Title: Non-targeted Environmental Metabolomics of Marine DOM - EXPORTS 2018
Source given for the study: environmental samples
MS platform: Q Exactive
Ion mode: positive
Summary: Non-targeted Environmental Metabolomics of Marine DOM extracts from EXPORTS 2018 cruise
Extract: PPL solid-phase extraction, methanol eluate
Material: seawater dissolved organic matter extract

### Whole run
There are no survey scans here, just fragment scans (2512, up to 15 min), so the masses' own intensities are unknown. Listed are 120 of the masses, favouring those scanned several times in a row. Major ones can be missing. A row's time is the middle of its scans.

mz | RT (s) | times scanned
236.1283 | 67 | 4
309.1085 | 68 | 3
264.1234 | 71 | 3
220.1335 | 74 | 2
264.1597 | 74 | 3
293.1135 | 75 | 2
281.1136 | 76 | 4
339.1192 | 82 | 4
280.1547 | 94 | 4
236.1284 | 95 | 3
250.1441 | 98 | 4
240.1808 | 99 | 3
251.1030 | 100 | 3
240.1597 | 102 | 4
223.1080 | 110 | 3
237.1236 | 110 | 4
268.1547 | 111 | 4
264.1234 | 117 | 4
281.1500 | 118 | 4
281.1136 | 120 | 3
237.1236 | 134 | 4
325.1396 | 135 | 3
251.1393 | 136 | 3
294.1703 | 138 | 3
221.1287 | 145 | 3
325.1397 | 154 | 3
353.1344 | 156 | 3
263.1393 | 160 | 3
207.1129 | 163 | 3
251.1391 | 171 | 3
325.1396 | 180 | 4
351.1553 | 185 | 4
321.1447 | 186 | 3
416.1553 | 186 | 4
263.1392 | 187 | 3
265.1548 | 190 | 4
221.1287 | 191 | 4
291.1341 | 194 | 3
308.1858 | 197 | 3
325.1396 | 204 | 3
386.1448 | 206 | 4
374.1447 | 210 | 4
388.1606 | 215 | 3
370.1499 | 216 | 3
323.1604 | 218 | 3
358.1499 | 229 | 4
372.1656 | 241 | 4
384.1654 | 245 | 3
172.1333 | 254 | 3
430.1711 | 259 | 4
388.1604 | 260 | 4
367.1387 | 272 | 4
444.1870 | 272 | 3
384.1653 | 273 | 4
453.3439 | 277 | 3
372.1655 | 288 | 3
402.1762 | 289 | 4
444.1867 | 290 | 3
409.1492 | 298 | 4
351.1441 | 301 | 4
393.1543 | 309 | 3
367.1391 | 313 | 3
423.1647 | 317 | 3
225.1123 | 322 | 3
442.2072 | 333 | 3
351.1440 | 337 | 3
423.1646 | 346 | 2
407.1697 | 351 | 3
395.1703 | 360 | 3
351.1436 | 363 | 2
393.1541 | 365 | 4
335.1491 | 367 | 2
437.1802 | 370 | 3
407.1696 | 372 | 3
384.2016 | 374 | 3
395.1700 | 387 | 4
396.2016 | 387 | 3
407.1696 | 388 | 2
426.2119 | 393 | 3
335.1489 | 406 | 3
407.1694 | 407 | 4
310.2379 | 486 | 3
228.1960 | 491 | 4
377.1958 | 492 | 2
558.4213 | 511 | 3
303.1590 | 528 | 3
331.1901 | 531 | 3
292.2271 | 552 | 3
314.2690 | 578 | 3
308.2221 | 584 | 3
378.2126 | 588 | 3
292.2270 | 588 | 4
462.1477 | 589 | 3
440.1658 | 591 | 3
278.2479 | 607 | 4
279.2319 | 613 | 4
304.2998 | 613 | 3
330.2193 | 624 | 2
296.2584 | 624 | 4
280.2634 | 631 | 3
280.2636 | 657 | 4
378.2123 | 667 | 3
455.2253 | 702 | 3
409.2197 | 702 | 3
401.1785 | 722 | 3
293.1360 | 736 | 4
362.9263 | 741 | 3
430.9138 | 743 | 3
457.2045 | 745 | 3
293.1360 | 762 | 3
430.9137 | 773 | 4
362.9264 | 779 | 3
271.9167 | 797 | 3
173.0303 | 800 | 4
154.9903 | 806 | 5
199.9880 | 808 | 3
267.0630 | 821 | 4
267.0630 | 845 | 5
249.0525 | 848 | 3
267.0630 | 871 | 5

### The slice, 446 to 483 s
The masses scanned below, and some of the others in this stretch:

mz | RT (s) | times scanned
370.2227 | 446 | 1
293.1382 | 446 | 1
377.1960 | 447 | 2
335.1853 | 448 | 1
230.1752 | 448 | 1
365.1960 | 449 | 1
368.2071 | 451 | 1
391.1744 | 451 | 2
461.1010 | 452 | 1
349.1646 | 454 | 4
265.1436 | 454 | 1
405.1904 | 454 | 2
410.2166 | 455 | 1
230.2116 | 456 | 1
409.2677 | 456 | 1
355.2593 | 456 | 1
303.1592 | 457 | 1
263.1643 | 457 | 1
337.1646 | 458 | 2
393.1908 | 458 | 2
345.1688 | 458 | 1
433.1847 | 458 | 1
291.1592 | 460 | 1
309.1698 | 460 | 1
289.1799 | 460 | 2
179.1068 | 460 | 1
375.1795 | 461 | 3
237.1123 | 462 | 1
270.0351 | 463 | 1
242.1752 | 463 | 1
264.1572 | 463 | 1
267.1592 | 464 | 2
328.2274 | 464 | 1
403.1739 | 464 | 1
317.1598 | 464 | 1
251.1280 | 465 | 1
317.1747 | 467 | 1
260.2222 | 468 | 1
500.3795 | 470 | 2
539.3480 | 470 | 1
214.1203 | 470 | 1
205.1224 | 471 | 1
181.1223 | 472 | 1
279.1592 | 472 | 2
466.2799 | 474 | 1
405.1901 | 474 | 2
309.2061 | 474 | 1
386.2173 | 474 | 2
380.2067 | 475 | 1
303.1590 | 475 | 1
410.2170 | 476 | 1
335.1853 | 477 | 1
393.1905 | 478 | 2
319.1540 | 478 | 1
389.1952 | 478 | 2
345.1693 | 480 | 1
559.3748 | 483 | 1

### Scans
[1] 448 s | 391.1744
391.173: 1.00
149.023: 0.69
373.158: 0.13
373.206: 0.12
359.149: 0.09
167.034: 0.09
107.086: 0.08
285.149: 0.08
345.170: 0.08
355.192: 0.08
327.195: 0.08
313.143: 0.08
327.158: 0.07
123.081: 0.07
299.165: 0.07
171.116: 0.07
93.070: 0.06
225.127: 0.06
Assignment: Neutral losses: CH4O to 359.149, CH2O2 to 345.170, CH2O2 + H2O to 327.158. Ranked ion formulas (unconfirmed): C21H27O7+, score 0.52. The first would be C21H26O7 as [M+H]+. If C21H27O7+: assigned product ions: 359.149 C20H23O6+, 345.170 C20H25O5+, 327.158 C20H23O4+, 313.143 C19H21O4+, 299.165 C19H23O3+, 285.149 C18H21O3+, 225.127 C16H17O+, 171.116 C13H15+, 167.034 C8H7O4+, 149.023 C8H5O3+, 107.086 C8H11+, 93.070 C7H9+.

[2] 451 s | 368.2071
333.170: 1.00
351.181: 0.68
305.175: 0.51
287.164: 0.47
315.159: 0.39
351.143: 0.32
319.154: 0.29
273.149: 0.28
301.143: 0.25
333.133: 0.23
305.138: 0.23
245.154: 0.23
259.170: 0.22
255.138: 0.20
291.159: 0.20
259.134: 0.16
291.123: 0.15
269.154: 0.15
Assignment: Ion C19H30NO6+, likely [M+NH4]+ of C19H26O6; structure open. (p = 0.97).
Peaks: 245.154 C16H21O2+; 255.138 C17H19O2+; 259.134 C16H19O3+; 259.170 C17H23O2+; 269.154 C18H21O2+; 273.149 C17H21O3+; 287.164 C18H23O3+; 291.123 C16H19O5+; 291.159 C17H23O4+ (loss of C2H7NO2); 301.143 C18H21O4+; 305.138 C17H21O5+; 305.175 C18H25O4+ (loss of CH5NO2); 315.159 C19H23O4+ (loss of 2 H2O + NH3); 319.154 C18H23O5+; 333.170 C19H25O5+ (loss of H2O + NH3); 351.181 C19H27O6+ (loss of NH3)

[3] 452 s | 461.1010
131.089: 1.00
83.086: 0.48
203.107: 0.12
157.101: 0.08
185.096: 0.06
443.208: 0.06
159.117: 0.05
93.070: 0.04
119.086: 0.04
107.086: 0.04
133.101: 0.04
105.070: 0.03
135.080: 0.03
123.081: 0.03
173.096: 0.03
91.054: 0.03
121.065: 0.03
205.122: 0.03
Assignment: Fragments with one fitting formula: 157.101 C12H13+, 83.086 C6H11+. Ranked ion formulas (unconfirmed): C21H21N2O8S+, score 0.46.

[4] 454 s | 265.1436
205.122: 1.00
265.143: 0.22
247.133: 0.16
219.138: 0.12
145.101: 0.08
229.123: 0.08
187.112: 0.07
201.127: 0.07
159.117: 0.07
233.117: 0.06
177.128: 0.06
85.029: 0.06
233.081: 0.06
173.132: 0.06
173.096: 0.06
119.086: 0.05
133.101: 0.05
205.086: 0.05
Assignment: The ion is C15H21O4+. (p = 1.00).
Peaks: 85.029 C4H5O2+; 119.086 C9H11+; 133.101 C10H13+; 145.101 C11H13+; 159.117 C12H15+; 173.096 C12H13O+ (loss of C3H8O3); 173.132 C13H17+ (loss of C2H4O4); 177.128 C12H17O+ (loss of C3H4O3); 187.112 C13H15O+ (loss of C2H6O3); 201.127 C14H17O+ (loss of CH2O2 + H2O); 205.086 C12H13O3+ (loss of C3H8O); 205.122 C13H17O2+ (loss of C2H4O2); 219.138 C14H19O2+ (loss of CH2O2); 229.123 C15H17O2+ (loss of 2 H2O); 233.117 C14H17O3+ (loss of CH4O); 247.133 C15H19O3+ (loss of H2O); 265.143 C15H21O4+ precursor

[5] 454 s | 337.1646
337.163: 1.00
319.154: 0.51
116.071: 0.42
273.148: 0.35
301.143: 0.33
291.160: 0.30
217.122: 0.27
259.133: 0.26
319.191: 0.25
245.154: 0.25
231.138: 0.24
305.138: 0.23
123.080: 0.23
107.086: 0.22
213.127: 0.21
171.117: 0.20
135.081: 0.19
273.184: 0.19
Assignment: Ion C18H25O6+, likely [M+H]+ of C18H24O6; structure open. (p = 0.96).
Peaks: 107.086 C8H11+; 135.081 C9H11O+; 171.117 C13H15+; 213.127 C15H17O+; 217.122 C14H17O2+; 231.138 C15H19O2+; 245.154 C16H21O2+ (loss of C2H4O4); 259.133 C16H19O3+ (loss of C2H6O3); 273.148 C17H21O3+ (loss of CH2O2 + H2O); 291.160 C17H23O4+ (loss of CH2O2); 301.143 C18H21O4+ (loss of 2 H2O); 305.138 C17H21O5+ (loss of CH4O); 319.154 C18H23O5+ (loss of H2O); 337.163 C18H25O6+ precursor

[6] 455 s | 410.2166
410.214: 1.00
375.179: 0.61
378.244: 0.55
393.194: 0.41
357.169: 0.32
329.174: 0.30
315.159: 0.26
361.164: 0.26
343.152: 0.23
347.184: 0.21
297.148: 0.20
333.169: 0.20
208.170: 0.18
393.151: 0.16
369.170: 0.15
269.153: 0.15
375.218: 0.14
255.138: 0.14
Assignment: The ion is C21H32NO7+. A better scan would help confirm this.

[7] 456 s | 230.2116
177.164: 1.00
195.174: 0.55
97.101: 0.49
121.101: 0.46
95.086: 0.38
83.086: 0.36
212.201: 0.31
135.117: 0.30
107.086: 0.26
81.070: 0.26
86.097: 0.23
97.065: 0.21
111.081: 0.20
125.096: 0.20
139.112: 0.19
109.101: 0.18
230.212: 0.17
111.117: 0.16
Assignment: The ion is C13H28NO2+. (p = 0.99). Likely class: Fatty Acyls.
Peaks: 81.070 C6H9+; 83.086 C6H11+; 86.097 C5H12N+; 95.086 C7H11+; 97.065 C6H9O+; 97.101 C7H13+; 107.086 C8H11+; 109.101 C8H13+; 111.081 C7H11O+; 111.117 C8H15+; 121.101 C9H13+; 125.096 C8H13O+; 135.117 C10H15+; 177.164 C13H21+ (loss of 2 H2O + NH3); 195.174 C13H23O+ (loss of H2O + NH3); 212.201 C13H26NO+ (loss of H2O); 230.212 C13H28NO2+ precursor

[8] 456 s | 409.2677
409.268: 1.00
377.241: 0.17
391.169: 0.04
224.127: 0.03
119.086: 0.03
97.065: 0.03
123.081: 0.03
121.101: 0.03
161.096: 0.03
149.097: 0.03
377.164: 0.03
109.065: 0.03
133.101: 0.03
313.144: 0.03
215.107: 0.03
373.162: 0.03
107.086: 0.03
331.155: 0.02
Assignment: Neutral losses: CH4O to 377.241. Fragments with one fitting formula: 133.101 C10H13+, 121.101 C9H13+, 119.086 C9H11+, 109.065 C7H9O+, 107.086 C8H11+, 97.065 C6H9O+.

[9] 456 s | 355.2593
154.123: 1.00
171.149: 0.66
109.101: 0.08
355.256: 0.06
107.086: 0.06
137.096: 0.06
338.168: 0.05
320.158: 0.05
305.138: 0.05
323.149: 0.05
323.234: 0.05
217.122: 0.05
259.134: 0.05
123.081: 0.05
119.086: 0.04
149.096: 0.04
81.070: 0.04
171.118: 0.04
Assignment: Fragments with one fitting formula: 171.149 C9H19N2O+, 154.123 C9H16NO+, 137.096 C9H13O+, 109.101 C8H13+, 107.086 C8H11+. Ranked ion formulas (unconfirmed): C19H35N2O4+, score 0.42.

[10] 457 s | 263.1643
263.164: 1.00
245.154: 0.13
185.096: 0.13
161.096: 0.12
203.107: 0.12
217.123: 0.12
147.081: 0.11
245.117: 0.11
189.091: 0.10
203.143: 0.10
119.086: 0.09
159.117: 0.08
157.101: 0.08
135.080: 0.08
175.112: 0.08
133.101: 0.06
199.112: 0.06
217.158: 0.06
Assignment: The ion is C16H23O3+. (p = 1.00).
Peaks: 119.086 C9H11+; 133.101 C10H13+; 135.080 C9H11O+; 147.081 C10H11O+; 157.101 C12H13+; 159.117 C12H15+; 161.096 C11H13O+; 175.112 C12H15O+ (loss of C4H8O2); 185.096 C13H13O+; 189.091 C12H13O2+ (loss of C4H10O); 199.112 C14H15O+; 203.107 C13H15O2+ (loss of C3H8O); 203.143 C14H19O+ (loss of C2H4O2); 217.123 C14H17O2+ (loss of C2H6O); 217.158 C15H21O+ (loss of CH2O2); 245.154 C16H21O2+ (loss of H2O); 263.164 C16H23O3+ precursor

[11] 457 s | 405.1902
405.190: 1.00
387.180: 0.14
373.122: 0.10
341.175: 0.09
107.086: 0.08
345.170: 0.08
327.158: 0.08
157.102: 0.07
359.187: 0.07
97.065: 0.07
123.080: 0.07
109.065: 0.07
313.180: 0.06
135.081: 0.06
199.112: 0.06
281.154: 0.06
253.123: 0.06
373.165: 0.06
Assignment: Ion C22H29O7+, likely [M+H]+ of C22H28O7; structure open. (p = 0.83).
Peaks: 97.065 C6H9O+; 107.086 C8H11+; 109.065 C7H9O+; 135.081 C9H11O+; 157.102 C12H13+; 199.112 C14H15O+; 253.123 C17H17O2+; 281.154 C19H21O2+; 313.180 C20H25O3+ (loss of C2H4O4); 341.175 C21H25O4+ (loss of CH2O2 + H2O); 345.170 C20H25O5+ (loss of C2H4O2); 359.187 C21H27O5+ (loss of CH2O2); 373.165 C21H25O6+ (loss of CH4O); 387.180 C22H27O6+ (loss of H2O); 405.190 C22H29O7+ precursor

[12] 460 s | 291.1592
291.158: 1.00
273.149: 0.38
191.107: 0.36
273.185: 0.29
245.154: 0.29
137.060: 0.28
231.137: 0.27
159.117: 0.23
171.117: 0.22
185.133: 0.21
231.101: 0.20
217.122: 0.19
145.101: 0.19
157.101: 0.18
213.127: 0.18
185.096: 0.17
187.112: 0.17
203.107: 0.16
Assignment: The ion is C17H23O4+. (p = 1.00).
Peaks: 137.060 C8H9O2+; 145.101 C11H13+; 157.101 C12H13+; 159.117 C12H15+; 171.117 C13H15+; 185.096 C13H13O+; 185.133 C14H17+; 187.112 C13H15O+; 191.107 C12H15O2+; 203.107 C13H15O2+ (loss of C4H8O2); 213.127 C15H17O+ (loss of C2H6O3); 217.122 C14H17O2+ (loss of C3H6O2); 231.101 C14H15O3+ (loss of C3H8O); 231.137 C15H19O2+ (loss of C2H4O2); 245.154 C16H21O2+ (loss of CH2O2); 273.149 C17H21O3+ (loss of H2O); 291.158 C17H23O4+ precursor

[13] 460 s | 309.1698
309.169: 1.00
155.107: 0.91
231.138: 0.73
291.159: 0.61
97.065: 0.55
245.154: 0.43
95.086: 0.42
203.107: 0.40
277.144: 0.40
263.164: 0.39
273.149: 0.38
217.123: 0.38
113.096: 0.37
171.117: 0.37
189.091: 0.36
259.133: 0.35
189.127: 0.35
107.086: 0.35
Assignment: The ion is C17H25O5+. (p = 0.99).
Peaks: 95.086 C7H11+; 97.065 C6H9O+; 107.086 C8H11+; 113.096 C7H13O+; 155.107 C9H15O2+; 171.117 C13H15+; 189.091 C12H13O2+; 189.127 C13H17O+; 203.107 C13H15O2+; 217.123 C14H17O2+ (loss of C3H8O3); 231.138 C15H19O2+ (loss of C2H6O3); 245.154 C16H21O2+ (loss of CH2O2 + H2O); 259.133 C16H19O3+; 263.164 C16H23O3+ (loss of CH2O2); 273.149 C17H21O3+ (loss of 2 H2O); 277.144 C16H21O4+ (loss of CH4O); 291.159 C17H23O4+ (loss of H2O); 309.169 C17H25O5+ precursor

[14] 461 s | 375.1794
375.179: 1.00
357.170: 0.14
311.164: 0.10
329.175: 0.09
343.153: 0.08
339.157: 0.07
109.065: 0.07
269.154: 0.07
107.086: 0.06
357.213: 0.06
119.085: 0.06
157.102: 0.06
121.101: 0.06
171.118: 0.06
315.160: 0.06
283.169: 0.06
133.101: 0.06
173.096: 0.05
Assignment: Ion formula probably C21H27O6+. (p = 0.57).
Peaks: 107.086 C8H11+; 109.065 C7H9O+; 119.085 C9H11+; 121.101 C9H13+; 133.101 C10H13+; 157.102 C12H13+; 171.118 C13H15+; 173.096 C12H13O+; 269.154 C18H21O2+; 283.169 C19H23O2+ (loss of C2H4O4); 311.164 C20H23O3+ (loss of CH2O2 + H2O); 315.160 C19H23O4+ (loss of C2H4O2); 329.175 C20H25O4+ (loss of CH2O2); 343.153 C20H23O5+ (loss of CH4O); 357.170 C21H25O5+ (loss of H2O); 375.179 C21H27O6+ precursor

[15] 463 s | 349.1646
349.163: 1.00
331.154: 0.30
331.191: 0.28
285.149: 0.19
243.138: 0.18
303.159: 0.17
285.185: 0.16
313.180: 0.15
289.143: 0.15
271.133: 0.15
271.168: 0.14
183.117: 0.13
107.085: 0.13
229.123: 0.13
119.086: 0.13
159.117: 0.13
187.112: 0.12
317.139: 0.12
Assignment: Ion C19H25O6+, likely [M+H]+ of C19H24O6; structure open. (p = 0.86).
Peaks: 107.085 C8H11+; 119.086 C9H11+; 159.117 C12H15+; 183.117 C14H15+; 187.112 C13H15O+; 229.123 C15H17O2+; 243.138 C16H19O2+; 271.133 C17H19O3+ (loss of C2H6O3); 285.149 C18H21O3+ (loss of CH2O2 + H2O); 289.143 C17H21O4+ (loss of C2H4O2); 303.159 C18H23O4+ (loss of CH2O2); 317.139 C18H21O5+ (loss of CH4O); 331.154 C19H23O5+ (loss of H2O); 349.163 C19H25O6+ precursor

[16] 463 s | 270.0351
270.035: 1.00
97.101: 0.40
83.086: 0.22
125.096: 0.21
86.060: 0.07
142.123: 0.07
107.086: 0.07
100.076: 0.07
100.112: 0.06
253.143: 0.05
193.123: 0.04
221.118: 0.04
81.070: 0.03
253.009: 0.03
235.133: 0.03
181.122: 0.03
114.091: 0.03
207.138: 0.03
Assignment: Ion C12H13ClNO2S+; neutral C12H12ClNO2S, RDBE 7; structure open.
Peaks: 81.070 C6H9+; 83.086 C6H11+; 86.060 C4H8NO+; 100.076 C5H10NO+; 107.086 C8H11+; 253.009 C12H10ClO2S+ (loss of NH3); 270.035 C12H13ClNO2S+ precursor

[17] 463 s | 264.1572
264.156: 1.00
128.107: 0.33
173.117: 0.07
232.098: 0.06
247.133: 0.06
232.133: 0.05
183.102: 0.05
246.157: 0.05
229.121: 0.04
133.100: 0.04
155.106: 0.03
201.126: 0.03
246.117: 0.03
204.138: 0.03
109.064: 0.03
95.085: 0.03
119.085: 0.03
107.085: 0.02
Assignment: Ion formula probably C13H23NNaO3+. (p = 0.54).
Peaks: 95.085 C7H11+; 107.085 C8H11+; 109.064 C7H9O+; 119.085 C9H11+; 128.107 C7H14NO+; 133.100 C10H13+; 155.106 C9H15O2+; 173.117 C9H17O3+ (loss of C4H6NNa); 183.102 C10H15O3+ (loss of C3H8NNa); 204.138 C13H18NO+; 264.156 C13H23NNaO3+ precursor

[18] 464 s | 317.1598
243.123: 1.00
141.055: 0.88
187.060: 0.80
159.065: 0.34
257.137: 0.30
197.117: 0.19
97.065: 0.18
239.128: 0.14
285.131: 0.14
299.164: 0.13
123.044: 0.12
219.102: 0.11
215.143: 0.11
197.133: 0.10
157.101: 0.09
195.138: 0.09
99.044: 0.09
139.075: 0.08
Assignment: Ion C15H25O7+, likely [M+H]+ of C15H24O7; structure open. (p = 0.89).
Peaks: 97.065 C6H9O+; 99.044 C5H7O2+; 123.044 C7H7O2+; 139.075 C8H11O2+; 141.055 C7H9O3+; 157.101 C12H13+; 159.065 C7H11O4+; 187.060 C8H11O5+; 195.138 C12H19O2+; 197.117 C11H17O3+; 219.102 C13H15O3+; 239.128 C13H19O4+ (loss of C2H6O3); 243.123 C12H19O5+ (loss of C3H6O2)

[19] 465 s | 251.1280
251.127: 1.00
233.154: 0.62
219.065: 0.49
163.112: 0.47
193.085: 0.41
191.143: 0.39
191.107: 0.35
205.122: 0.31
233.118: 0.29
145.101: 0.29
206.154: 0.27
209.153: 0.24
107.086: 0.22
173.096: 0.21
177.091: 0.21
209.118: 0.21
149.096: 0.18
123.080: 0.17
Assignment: The ion is C14H19O4+. (p = 0.99).
Peaks: 107.086 C8H11+; 145.101 C11H13+; 149.096 C10H13O+; 163.112 C11H15O+ (loss of C3H4O3); 173.096 C12H13O+ (loss of C2H6O3); 177.091 C11H13O2+ (loss of C3H6O2); 191.107 C12H15O2+ (loss of C2H4O2); 205.122 C13H17O2+ (loss of CH2O2); 209.118 C12H17O3+ (loss of C2H2O); 233.118 C14H17O3+ (loss of H2O); 251.127 C14H19O4+ precursor

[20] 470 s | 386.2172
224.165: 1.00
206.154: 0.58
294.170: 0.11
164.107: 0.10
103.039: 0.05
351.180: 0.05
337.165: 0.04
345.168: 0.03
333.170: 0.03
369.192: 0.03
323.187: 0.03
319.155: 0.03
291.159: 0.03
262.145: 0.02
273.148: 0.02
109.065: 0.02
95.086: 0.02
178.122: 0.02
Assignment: The ion is C19H32NO7+. (p = 1.00).
Peaks: 103.039 C4H7O3+; 164.107 C10H14NO+; 206.154 C13H20NO+; 224.165 C13H22NO2+; 294.170 C16H24NO4+ (loss of C3H8O3); 351.180 C19H27O6+ (loss of H2O + NH3)

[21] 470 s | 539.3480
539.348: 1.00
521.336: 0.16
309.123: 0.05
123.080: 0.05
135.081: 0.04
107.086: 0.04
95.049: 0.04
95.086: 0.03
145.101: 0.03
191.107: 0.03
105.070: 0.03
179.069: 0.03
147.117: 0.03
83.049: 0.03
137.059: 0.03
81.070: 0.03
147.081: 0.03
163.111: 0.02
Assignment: Ion formula probably C32H47N2O5+. (p = 0.81).
Peaks: 81.070 C6H9+; 83.049 C5H7O+; 95.049 C6H7O+; 95.086 C7H11+; 105.070 C8H9+; 107.086 C8H11+; 135.081 C9H11O+; 137.059 C8H9O2+; 145.101 C11H13+; 147.081 C10H11O+; 147.117 C11H15+; 163.111 C11H15O+; 191.107 C12H15O2+; 309.123 C18H17N2O3+; 521.336 C32H45N2O4+ (loss of H2O); 539.348 C32H47N2O5+ precursor

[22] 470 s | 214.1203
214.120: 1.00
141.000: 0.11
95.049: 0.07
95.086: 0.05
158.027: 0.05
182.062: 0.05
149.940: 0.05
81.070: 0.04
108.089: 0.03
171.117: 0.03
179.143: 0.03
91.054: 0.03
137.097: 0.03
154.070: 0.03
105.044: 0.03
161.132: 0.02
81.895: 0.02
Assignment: The ion is C12H17NNaO+. This ion alone may not settle the call.

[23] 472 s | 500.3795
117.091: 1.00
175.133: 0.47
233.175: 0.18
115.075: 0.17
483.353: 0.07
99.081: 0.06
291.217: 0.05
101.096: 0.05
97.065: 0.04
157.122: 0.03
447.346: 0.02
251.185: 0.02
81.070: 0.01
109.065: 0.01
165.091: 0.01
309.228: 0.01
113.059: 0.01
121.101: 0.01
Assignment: [M+NH4]+ of C24H50O9, probably PPG (8), CC(O)COC(C)COC(C)COC(C)COC(C)COC(C)COC(C)COC(C)CO. (p = 0.77). Likely class: Organooxygen compounds.
Possible structures for C24H50O9 [M+NH4]+ (probability): PPG (8), CC(O)COC(C)COC(C)COC(C)COC(C)COC(C)COC(C)COC(C)CO, p=0.77; OCCCOCCCOCCCOCCCOCCCOCCCOCCCOCCCO, p=0.05; CC(O)COC(C)COC(C)COC(C)COCC(C)OCC(C)OCC(C)OCC(C)O, p=0.04; other, p=0.14
Peaks: 97.065 C6H9O+; 99.081 C6H11O+; 101.096 C6H13O+; 115.075 C6H11O2+; 117.091 C6H13O2+; 175.133 C9H19O3+; 233.175 C12H25O4+; 483.353 C24H51O9+ (loss of NH3)

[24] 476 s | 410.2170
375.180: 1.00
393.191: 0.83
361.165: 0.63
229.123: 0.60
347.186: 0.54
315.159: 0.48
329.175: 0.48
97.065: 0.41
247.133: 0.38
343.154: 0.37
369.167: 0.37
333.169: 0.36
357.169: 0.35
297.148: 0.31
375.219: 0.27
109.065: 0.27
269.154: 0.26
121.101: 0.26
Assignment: Ion C21H32NO7+, likely [M+NH4]+ of C21H28O7; structure open. A better scan would help confirm this. (p = 0.85).
Peaks: 97.065 C6H9O+; 109.065 C7H9O+; 121.101 C9H13+; 229.123 C15H17O2+; 247.133 C15H19O3+; 269.154 C18H21O2+; 297.148 C19H21O3+; 315.159 C19H23O4+; 329.175 C20H25O4+; 333.169 C19H25O5+ (loss of C2H7NO2); 343.154 C20H23O5+; 347.186 C20H27O5+ (loss of CH5NO2); 357.169 C21H25O5+ (loss of 2 H2O + NH3); 361.165 C20H25O6+; 375.180 C21H27O6+ (loss of H2O + NH3); 393.191 C21H29O7+ (loss of NH3)

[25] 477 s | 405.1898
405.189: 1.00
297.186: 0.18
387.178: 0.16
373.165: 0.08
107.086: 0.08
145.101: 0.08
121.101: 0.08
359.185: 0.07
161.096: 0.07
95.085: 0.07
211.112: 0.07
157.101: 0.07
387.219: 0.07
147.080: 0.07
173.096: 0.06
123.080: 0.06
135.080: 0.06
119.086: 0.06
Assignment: Ion formula probably C22H29O7+. A better scan would help confirm this. (p = 0.87).
Peaks: 95.085 C7H11+; 107.086 C8H11+; 119.086 C9H11+; 121.101 C9H13+; 135.080 C9H11O+; 145.101 C11H13+; 147.080 C10H11O+; 157.101 C12H13+; 161.096 C11H13O+; 173.096 C12H13O+; 211.112 C15H15O+; 297.186 C20H25O2+; 359.185 C21H27O5+ (loss of CH2O2); 373.165 C21H25O6+ (loss of CH4O); 405.189 C22H29O7+ precursor

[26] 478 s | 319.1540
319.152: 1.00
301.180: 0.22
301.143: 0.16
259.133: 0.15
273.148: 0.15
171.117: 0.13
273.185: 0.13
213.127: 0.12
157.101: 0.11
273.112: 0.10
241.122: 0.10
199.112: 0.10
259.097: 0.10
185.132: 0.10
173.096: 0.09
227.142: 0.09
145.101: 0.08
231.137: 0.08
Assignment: The ion is C18H23O5+. (p = 1.00).
Peaks: 145.101 C11H13+; 157.101 C12H13+; 171.117 C13H15+; 173.096 C12H13O+; 185.132 C14H17+; 199.112 C14H15O+; 213.127 C15H17O+; 227.142 C16H19O+ (loss of C2H4O4); 231.137 C15H19O2+ (loss of C3H4O3); 241.122 C16H17O2+ (loss of C2H6O3); 259.097 C15H15O4+ (loss of C3H8O); 259.133 C16H19O3+ (loss of C2H4O2); 273.112 C16H17O4+ (loss of C2H6O); 273.148 C17H21O3+ (loss of CH2O2); 301.143 C18H21O4+ (loss of H2O); 319.152 C18H23O5+ precursor

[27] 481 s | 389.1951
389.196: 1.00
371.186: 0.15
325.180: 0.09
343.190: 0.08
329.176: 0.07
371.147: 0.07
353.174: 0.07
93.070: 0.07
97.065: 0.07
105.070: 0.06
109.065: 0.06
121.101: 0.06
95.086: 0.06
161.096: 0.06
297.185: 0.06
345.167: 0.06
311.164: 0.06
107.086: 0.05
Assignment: Ion formula probably C22H29O6+. (p = 0.59).
Peaks: 93.070 C7H9+; 95.086 C7H11+; 97.065 C6H9O+; 105.070 C8H9+; 107.086 C8H11+; 109.065 C7H9O+; 121.101 C9H13+; 161.096 C11H13O+; 297.185 C20H25O2+ (loss of C2H4O4); 311.164 C20H23O3+ (loss of C2H6O3); 325.180 C21H25O3+ (loss of CH2O2 + H2O); 329.176 C20H25O4+ (loss of C2H4O2); 343.190 C21H27O4+ (loss of CH2O2); 353.174 C22H25O4+ (loss of 2 H2O); 371.186 C22H27O5+ (loss of H2O); 389.196 C22H29O6+ precursor

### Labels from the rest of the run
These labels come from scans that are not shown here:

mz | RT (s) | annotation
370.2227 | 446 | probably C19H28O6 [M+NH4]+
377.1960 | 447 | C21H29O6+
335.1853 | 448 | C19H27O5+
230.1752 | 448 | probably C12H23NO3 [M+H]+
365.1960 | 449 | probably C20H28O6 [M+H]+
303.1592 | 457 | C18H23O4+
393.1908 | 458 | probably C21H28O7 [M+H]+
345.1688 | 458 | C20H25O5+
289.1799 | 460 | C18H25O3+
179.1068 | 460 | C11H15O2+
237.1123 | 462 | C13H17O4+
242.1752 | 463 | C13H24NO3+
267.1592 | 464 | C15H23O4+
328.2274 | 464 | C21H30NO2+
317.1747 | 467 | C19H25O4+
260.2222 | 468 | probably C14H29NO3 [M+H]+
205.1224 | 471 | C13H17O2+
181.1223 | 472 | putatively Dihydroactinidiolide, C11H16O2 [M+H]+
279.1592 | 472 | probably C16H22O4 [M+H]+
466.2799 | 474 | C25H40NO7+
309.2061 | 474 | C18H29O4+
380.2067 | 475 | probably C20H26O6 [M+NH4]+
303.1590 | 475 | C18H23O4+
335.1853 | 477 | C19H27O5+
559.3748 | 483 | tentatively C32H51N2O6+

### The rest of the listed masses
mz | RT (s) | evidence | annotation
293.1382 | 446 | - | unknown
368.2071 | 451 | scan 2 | probably C19H26O6 [M+NH4]+
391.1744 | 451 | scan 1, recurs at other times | unknown (perhaps background, or a peak's tail)
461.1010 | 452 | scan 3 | unknown
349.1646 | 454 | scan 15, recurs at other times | probably C19H24O6 [M+H]+ (perhaps background, or a peak's tail)
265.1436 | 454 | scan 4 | C15H21O4+
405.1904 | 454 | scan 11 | probably C22H28O7 [M+H]+
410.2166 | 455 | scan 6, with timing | probably [M+NH4]+ of the molecule that gives 393.1908 (C21H28O7)
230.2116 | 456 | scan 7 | C13H28NO2+
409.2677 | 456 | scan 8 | unknown
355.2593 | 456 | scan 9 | unknown
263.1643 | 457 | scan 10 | C16H23O3+
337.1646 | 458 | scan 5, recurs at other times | probably C18H24O6 [M+H]+ (perhaps background, or a peak's tail)
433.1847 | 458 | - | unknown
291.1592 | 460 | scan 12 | C17H23O4+
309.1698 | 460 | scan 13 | C17H25O5+
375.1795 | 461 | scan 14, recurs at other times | tentatively C21H27O6+ (perhaps background, or a peak's tail)
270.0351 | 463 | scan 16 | C12H13ClNO2S+
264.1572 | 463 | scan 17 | tentatively C13H23NNaO3+
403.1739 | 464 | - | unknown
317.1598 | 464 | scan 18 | probably C15H24O7 [M+H]+
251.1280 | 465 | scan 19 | C14H19O4+
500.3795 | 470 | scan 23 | likely PPG (8), C24H50O9 [M+NH4]+, usually a lab contaminant
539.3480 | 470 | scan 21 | tentatively C32H47N2O5+
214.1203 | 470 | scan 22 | probably C12H17NNaO+
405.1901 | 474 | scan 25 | tentatively C22H29O7+
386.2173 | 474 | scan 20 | C19H32NO7+
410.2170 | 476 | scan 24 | probably C21H28O7 [M+NH4]+
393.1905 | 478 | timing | probably [M+H]+ of the molecule that gives 410.2170 (C21H28O7)
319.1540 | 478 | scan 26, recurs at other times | C18H23O5+ (perhaps background, or a peak's tail)
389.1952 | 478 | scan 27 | tentatively C22H29O6+
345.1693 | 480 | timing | probably [M+H-H2O]+ of the molecule that gives 380.2067 (C20H26O6)

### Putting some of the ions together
- At 458 s, 2 masses probably come from one molecule, C21H28O7: 393.1908 [M+H]+ and 410.2166 [M+NH4]+.
- At 475 s, 2 masses probably come from one molecule, C20H26O6: 380.2067 [M+NH4]+ and 345.1693 [M+H-H2O]+.
- At 476 s, 2 masses probably come from one molecule, C21H28O7: 410.2170 [M+NH4]+ and 393.1905 [M+H]+.